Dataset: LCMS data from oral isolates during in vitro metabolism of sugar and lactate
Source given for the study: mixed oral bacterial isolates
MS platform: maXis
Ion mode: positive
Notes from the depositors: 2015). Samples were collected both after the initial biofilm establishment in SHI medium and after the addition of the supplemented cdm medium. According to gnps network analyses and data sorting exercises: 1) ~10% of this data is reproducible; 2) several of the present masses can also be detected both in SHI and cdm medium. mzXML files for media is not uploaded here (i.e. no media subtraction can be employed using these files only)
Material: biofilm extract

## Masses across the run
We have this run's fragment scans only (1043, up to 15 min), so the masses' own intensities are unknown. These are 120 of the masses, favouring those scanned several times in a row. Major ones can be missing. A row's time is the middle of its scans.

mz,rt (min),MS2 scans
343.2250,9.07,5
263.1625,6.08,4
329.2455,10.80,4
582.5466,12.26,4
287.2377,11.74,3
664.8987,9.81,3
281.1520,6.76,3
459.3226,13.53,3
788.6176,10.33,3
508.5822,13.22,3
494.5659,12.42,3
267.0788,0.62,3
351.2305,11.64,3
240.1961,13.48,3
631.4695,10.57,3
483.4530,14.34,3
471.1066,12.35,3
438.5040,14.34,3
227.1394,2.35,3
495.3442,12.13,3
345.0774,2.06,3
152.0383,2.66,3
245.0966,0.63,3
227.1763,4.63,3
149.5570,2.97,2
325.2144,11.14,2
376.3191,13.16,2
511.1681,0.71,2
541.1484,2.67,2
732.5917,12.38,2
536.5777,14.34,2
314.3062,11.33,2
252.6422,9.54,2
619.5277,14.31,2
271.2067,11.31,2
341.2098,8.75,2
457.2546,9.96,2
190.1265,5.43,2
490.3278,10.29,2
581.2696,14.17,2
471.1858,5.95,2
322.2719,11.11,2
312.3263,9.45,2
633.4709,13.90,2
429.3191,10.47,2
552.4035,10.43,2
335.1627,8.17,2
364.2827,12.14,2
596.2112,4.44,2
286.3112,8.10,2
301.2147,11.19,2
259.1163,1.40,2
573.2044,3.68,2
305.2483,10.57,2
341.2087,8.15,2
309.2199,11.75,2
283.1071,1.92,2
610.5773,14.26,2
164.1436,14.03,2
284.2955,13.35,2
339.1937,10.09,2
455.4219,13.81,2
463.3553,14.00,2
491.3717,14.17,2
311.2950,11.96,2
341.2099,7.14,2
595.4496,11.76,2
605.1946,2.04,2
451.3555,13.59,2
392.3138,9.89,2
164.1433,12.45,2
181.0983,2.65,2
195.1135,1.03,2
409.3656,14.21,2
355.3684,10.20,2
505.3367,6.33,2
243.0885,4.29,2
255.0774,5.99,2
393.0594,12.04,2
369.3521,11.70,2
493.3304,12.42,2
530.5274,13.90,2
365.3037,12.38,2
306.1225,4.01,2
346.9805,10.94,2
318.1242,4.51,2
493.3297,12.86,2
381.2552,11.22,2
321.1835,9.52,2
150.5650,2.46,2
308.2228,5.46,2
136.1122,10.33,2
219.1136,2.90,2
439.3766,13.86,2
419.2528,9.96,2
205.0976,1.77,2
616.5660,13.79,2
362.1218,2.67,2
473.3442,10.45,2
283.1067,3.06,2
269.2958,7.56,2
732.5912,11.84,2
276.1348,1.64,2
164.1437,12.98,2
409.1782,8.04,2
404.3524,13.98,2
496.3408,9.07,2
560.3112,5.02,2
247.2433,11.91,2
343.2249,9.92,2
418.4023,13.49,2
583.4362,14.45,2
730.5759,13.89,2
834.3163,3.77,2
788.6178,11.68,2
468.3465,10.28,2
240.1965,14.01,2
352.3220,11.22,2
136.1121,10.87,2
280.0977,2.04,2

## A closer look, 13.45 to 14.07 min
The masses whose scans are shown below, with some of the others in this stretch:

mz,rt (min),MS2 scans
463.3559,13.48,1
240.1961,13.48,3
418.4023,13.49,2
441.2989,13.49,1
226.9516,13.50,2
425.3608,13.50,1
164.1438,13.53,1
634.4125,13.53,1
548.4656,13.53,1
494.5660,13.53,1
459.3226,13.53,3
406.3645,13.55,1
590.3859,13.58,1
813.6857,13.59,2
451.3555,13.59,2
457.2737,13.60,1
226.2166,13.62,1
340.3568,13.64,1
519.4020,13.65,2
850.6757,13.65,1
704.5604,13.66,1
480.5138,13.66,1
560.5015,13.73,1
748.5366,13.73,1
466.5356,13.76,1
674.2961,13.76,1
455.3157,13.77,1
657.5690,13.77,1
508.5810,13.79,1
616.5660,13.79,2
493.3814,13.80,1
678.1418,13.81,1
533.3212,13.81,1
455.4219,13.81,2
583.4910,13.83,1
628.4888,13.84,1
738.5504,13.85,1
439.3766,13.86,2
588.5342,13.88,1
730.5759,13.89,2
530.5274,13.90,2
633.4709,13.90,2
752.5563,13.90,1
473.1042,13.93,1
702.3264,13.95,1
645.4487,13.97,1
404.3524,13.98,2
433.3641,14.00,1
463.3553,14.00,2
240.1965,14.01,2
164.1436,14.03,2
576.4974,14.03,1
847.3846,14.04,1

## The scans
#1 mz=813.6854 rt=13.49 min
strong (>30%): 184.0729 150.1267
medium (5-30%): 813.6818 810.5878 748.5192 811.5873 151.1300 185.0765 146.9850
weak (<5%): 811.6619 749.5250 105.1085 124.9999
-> Likely the lipid SM 42:2;O2 (C47H93N2O6P, [M+H]+).
Annotated peaks:
- 146.9850 C4H4O4P+
- 150.1267 C10H16N+
- 184.0729 C5H15NO4P+
- 813.6818 C47H94N2O6P+ (precursor)

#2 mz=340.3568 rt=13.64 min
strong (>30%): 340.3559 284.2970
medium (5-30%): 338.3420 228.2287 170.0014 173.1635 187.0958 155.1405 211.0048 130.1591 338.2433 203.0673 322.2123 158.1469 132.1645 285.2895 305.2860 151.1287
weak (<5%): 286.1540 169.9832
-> Tentative composition C22H46NO+. This scan alone may not settle the call.

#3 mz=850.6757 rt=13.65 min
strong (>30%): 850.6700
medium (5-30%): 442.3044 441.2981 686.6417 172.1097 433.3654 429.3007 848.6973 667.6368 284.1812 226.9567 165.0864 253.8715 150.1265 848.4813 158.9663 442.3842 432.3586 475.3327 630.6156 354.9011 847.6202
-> A weak lead: HexCer 42:1;O3, C48H93NO9, [M+Na]+. Another ion of the same compound would help confirm this.
Annotated peaks:
- 165.0864 C8H14NaO2+
- 284.1812 C13H27NNaO4+
- 442.3842 C26H52NO4+
- 475.3327 C27H48NaO5+
- 850.6700 C48H93NNaO9+ (precursor)

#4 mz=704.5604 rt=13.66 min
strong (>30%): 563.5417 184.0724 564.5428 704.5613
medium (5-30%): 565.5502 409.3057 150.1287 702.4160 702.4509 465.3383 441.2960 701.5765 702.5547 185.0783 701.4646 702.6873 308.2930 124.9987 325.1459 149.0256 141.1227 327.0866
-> Tentative composition C39H79NO7P+. Class: Glycerophospholipids.
Annotated peaks:
- 124.9987 C2H6O4P+
- 150.1287 C10H16N+
- 184.0724 C5H15NO4P+
- 308.2930 C20H38NO+
- 409.3057 C21H46O5P+
- 441.2960 C21H46O7P+
- 465.3383 C24H50O6P+
- 563.5417 C37H71O3+
- 704.5613 C39H79NO7P+ (precursor)

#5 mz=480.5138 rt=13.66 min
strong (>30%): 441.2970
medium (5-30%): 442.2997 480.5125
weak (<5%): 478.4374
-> Tentative composition C32H66NO+. Much of the strong signal is not assigned to this ion.

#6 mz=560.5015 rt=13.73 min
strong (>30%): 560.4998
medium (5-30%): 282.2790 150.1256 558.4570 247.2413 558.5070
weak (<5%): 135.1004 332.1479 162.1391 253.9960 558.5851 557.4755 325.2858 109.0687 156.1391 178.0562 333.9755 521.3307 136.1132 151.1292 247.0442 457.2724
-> Tentative composition C34H67NNaO3+. Another ion of the same compound would help confirm this.

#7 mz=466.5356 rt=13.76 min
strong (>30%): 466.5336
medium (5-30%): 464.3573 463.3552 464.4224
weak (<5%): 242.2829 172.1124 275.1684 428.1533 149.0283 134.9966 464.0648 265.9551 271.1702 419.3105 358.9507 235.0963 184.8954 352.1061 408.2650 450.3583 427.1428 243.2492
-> Tentative composition C32H68N+. This scan alone may not settle the call.

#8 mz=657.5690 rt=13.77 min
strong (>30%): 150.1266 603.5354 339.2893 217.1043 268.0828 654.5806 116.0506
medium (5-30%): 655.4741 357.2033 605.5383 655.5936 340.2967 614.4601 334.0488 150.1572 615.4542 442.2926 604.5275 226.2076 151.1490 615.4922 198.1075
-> Tentative composition C39H77O7+. This scan alone may not settle the call. Much of the strong signal is not assigned to this ion.

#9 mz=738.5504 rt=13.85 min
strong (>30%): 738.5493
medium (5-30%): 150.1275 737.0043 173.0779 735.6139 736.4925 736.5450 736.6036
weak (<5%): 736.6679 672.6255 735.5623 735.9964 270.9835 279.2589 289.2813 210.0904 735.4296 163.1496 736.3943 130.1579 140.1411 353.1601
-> Small ions: 163.1496 C12H19+, 130.1579 C8H20N+.

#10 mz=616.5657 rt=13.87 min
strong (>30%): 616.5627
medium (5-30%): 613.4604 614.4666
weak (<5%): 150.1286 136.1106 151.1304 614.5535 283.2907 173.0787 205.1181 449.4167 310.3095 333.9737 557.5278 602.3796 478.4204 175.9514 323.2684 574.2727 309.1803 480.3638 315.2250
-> Tentative composition C38H75NNaO3+. Another ion of the same compound would help confirm this.

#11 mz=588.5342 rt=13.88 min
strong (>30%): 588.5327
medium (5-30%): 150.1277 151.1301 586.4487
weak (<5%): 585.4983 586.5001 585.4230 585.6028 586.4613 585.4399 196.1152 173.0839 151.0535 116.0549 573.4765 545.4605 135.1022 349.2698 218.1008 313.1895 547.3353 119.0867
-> Tentative composition C36H71NNaO3+. Another ion of the same compound would help confirm this.

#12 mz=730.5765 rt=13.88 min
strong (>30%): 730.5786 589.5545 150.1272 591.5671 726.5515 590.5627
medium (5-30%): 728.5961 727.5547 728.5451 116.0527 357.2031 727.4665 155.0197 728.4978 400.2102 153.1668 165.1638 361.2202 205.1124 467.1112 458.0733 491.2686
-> Tentative composition C41H81NO7P+. This scan alone may not settle the call.
Annotated peaks:
- 150.1272 C10H16N+
- 165.1638 C12H21+
- 589.5545 C39H73O3+
- 590.5627 C35H77NO3P+
- 730.5786 C41H81NO7P+ (precursor)

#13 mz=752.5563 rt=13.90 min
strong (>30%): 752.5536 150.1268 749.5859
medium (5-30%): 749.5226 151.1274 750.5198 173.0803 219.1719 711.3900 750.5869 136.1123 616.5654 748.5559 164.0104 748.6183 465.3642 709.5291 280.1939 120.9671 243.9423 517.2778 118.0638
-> A weak lead: PE O-36:2, C41H80NO7P, [M+Na]+. Another ion of the same compound would help confirm this.
Annotated peaks:
- 120.9671 C2H2O4P+
- 136.1123 C9H14N+
- 173.0803 C8H13O4+
- 752.5536 C41H80NNaO7P+ (precursor)

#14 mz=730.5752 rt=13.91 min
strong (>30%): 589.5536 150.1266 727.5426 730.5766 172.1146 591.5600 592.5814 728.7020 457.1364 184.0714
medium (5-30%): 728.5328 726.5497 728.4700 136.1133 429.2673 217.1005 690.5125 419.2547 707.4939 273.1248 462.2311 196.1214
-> Appears at about the same time as scan 13, and the two masses fit one molecule, C41H80NO7P, as [M+Na]+ there and [M+H]+ here. The ion is then C41H81NO7P+.

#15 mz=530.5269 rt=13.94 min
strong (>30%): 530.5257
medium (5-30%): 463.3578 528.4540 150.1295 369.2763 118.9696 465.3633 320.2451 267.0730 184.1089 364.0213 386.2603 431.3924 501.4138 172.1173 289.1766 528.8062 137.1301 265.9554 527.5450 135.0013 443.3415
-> Tentative composition C34H69NNaO+. Another ion of the same compound would help confirm this.

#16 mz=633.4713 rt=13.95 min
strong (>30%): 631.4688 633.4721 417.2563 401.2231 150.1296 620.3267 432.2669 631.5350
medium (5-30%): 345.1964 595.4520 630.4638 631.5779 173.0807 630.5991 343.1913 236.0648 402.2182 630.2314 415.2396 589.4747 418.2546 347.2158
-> Losses from the precursor: CO2 to 589.4747.

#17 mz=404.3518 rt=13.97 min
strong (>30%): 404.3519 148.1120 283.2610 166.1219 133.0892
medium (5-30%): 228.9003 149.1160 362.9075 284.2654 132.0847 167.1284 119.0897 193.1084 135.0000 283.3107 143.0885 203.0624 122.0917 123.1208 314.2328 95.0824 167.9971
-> Tentative composition C26H46NO2+.
Annotated peaks:
- 148.1120 C10H14N+
- 166.1219 C10H16NO+
- 283.2610 C18H35O2+
- 404.3519 C26H46NO2+ (precursor)

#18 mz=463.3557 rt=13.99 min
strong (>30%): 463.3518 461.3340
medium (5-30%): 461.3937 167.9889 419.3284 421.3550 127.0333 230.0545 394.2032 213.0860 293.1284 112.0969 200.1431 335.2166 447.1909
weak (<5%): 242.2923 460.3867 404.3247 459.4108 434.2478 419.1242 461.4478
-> Tentative formulas, best first: C27H47N2O4+ 0.09.

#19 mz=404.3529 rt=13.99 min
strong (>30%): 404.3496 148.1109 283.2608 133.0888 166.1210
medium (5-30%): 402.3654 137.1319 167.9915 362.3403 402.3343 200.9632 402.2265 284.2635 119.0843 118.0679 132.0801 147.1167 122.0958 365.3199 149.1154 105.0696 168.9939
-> Tentative composition C26H46NO2+.
Annotated peaks:
- 105.0696 C8H9+
- 119.0843 C9H11+
- 122.0958 C8H12N+
- 132.0801 C9H10N+
- 137.1319 C10H17+
- 147.1167 C11H15+
- 148.1109 C10H14N+
- 166.1210 C10H16NO+
- 283.2608 C18H35O2+
- 362.3403 C24H44NO+
- 404.3496 C26H46NO2+ (precursor)

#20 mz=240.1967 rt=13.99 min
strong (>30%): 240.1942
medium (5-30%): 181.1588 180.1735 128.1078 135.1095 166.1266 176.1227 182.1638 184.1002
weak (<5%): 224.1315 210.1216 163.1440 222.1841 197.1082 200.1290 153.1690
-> Tentative composition C14H26NO2+.

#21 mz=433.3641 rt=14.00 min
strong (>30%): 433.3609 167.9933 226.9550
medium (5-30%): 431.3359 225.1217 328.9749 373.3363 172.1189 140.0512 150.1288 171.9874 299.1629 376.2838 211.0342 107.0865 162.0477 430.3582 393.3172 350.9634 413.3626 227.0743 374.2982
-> Small ions: 150.1288 C10H16N+, 107.0865 C8H11+.

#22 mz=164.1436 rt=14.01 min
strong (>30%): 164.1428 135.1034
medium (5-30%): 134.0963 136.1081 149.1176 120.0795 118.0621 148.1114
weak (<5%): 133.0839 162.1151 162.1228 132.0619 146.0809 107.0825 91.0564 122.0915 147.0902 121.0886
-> C11H18N+; most likely C11H17N as [M+H]+. No structure assigned. This scan alone may not settle the call.
Annotated peaks:
- 120.0795 C8H10N+
- 134.0963 C9H12N+
- 148.1114 C10H14N+
- 164.1428 C11H18N+ (precursor)

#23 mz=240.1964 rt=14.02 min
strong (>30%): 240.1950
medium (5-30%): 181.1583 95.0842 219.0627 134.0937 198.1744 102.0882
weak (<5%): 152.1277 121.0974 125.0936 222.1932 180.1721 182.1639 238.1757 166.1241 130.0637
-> Tentative composition C14H26NO2+. This scan alone may not settle the call.

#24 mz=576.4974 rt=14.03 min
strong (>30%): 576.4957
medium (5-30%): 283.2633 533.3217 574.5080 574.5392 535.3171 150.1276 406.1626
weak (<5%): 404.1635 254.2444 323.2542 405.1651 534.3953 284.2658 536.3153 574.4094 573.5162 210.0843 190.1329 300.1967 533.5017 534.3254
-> Tentative composition C34H67NNaO4+. Another ion of the same compound would help confirm this.

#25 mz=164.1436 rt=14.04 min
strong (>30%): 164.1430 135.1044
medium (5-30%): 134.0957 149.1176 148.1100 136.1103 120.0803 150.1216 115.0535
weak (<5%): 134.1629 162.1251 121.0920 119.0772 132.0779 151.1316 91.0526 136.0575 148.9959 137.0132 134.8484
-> C11H18N+; most likely C11H17N as [M+H]+. No structure assigned. This scan alone may not settle the call.
Annotated peaks:
- 91.0526 C7H7+
- 120.0803 C8H10N+
- 134.0957 C9H12N+
- 148.1100 C10H14N+
- 164.1430 C11H18N+ (precursor)

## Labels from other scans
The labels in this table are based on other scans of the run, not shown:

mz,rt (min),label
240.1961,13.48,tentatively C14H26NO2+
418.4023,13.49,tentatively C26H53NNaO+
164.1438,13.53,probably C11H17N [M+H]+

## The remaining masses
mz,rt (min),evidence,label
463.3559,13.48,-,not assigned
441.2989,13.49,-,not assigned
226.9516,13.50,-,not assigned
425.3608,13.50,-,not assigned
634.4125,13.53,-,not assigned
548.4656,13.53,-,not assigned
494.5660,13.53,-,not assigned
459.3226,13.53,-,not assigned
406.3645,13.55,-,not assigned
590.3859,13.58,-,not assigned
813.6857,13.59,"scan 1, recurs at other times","likely SM 42:2;O2, C47H93N2O6P [M+H]+ (perhaps background, or a peak's tail)"
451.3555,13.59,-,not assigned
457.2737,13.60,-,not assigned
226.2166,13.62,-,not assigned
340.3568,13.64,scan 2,tentatively C22H46NO+
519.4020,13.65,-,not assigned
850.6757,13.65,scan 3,"tentatively HexCer 42:1;O3, C48H93NO9 [M+Na]+"
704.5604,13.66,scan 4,tentatively C39H79NO7P+
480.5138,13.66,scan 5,tentatively C32H66NO+ (the spectrum may be mixed)
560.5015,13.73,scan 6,tentatively C34H67NNaO3+
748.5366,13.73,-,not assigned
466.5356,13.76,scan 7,tentatively C32H68N+
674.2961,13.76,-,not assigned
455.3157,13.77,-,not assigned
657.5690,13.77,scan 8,tentatively C39H77O7+ (the spectrum may be mixed)
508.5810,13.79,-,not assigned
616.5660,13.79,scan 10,tentatively C38H75NNaO3+
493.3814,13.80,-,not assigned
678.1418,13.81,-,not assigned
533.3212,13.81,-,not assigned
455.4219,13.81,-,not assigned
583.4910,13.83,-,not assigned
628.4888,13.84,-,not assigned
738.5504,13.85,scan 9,not assigned
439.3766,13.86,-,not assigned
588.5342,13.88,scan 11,tentatively C36H71NNaO3+
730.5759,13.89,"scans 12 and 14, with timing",probably [M+H]+ of the molecule that gives 752.5563 (tentatively PE O-36:2)
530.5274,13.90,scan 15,tentatively C34H69NNaO+
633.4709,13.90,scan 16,not assigned
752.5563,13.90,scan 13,"tentatively PE O-36:2, C41H80NO7P [M+Na]+"
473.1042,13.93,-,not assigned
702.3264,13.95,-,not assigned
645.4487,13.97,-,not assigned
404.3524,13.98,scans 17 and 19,tentatively C26H46NO2+
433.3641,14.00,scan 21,not assigned
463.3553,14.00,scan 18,not assigned
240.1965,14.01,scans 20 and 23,tentatively C14H26NO2+
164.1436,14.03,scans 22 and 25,probably C11H17N [M+H]+
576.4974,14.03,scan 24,tentatively C34H67NNaO4+
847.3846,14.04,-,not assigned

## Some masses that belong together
- At 13.90 min, 2 masses probably come from one molecule, tentatively PE O-36:2 (C41H80NO7P): 752.5563 [M+Na]+ and 730.5759 [M+H]+.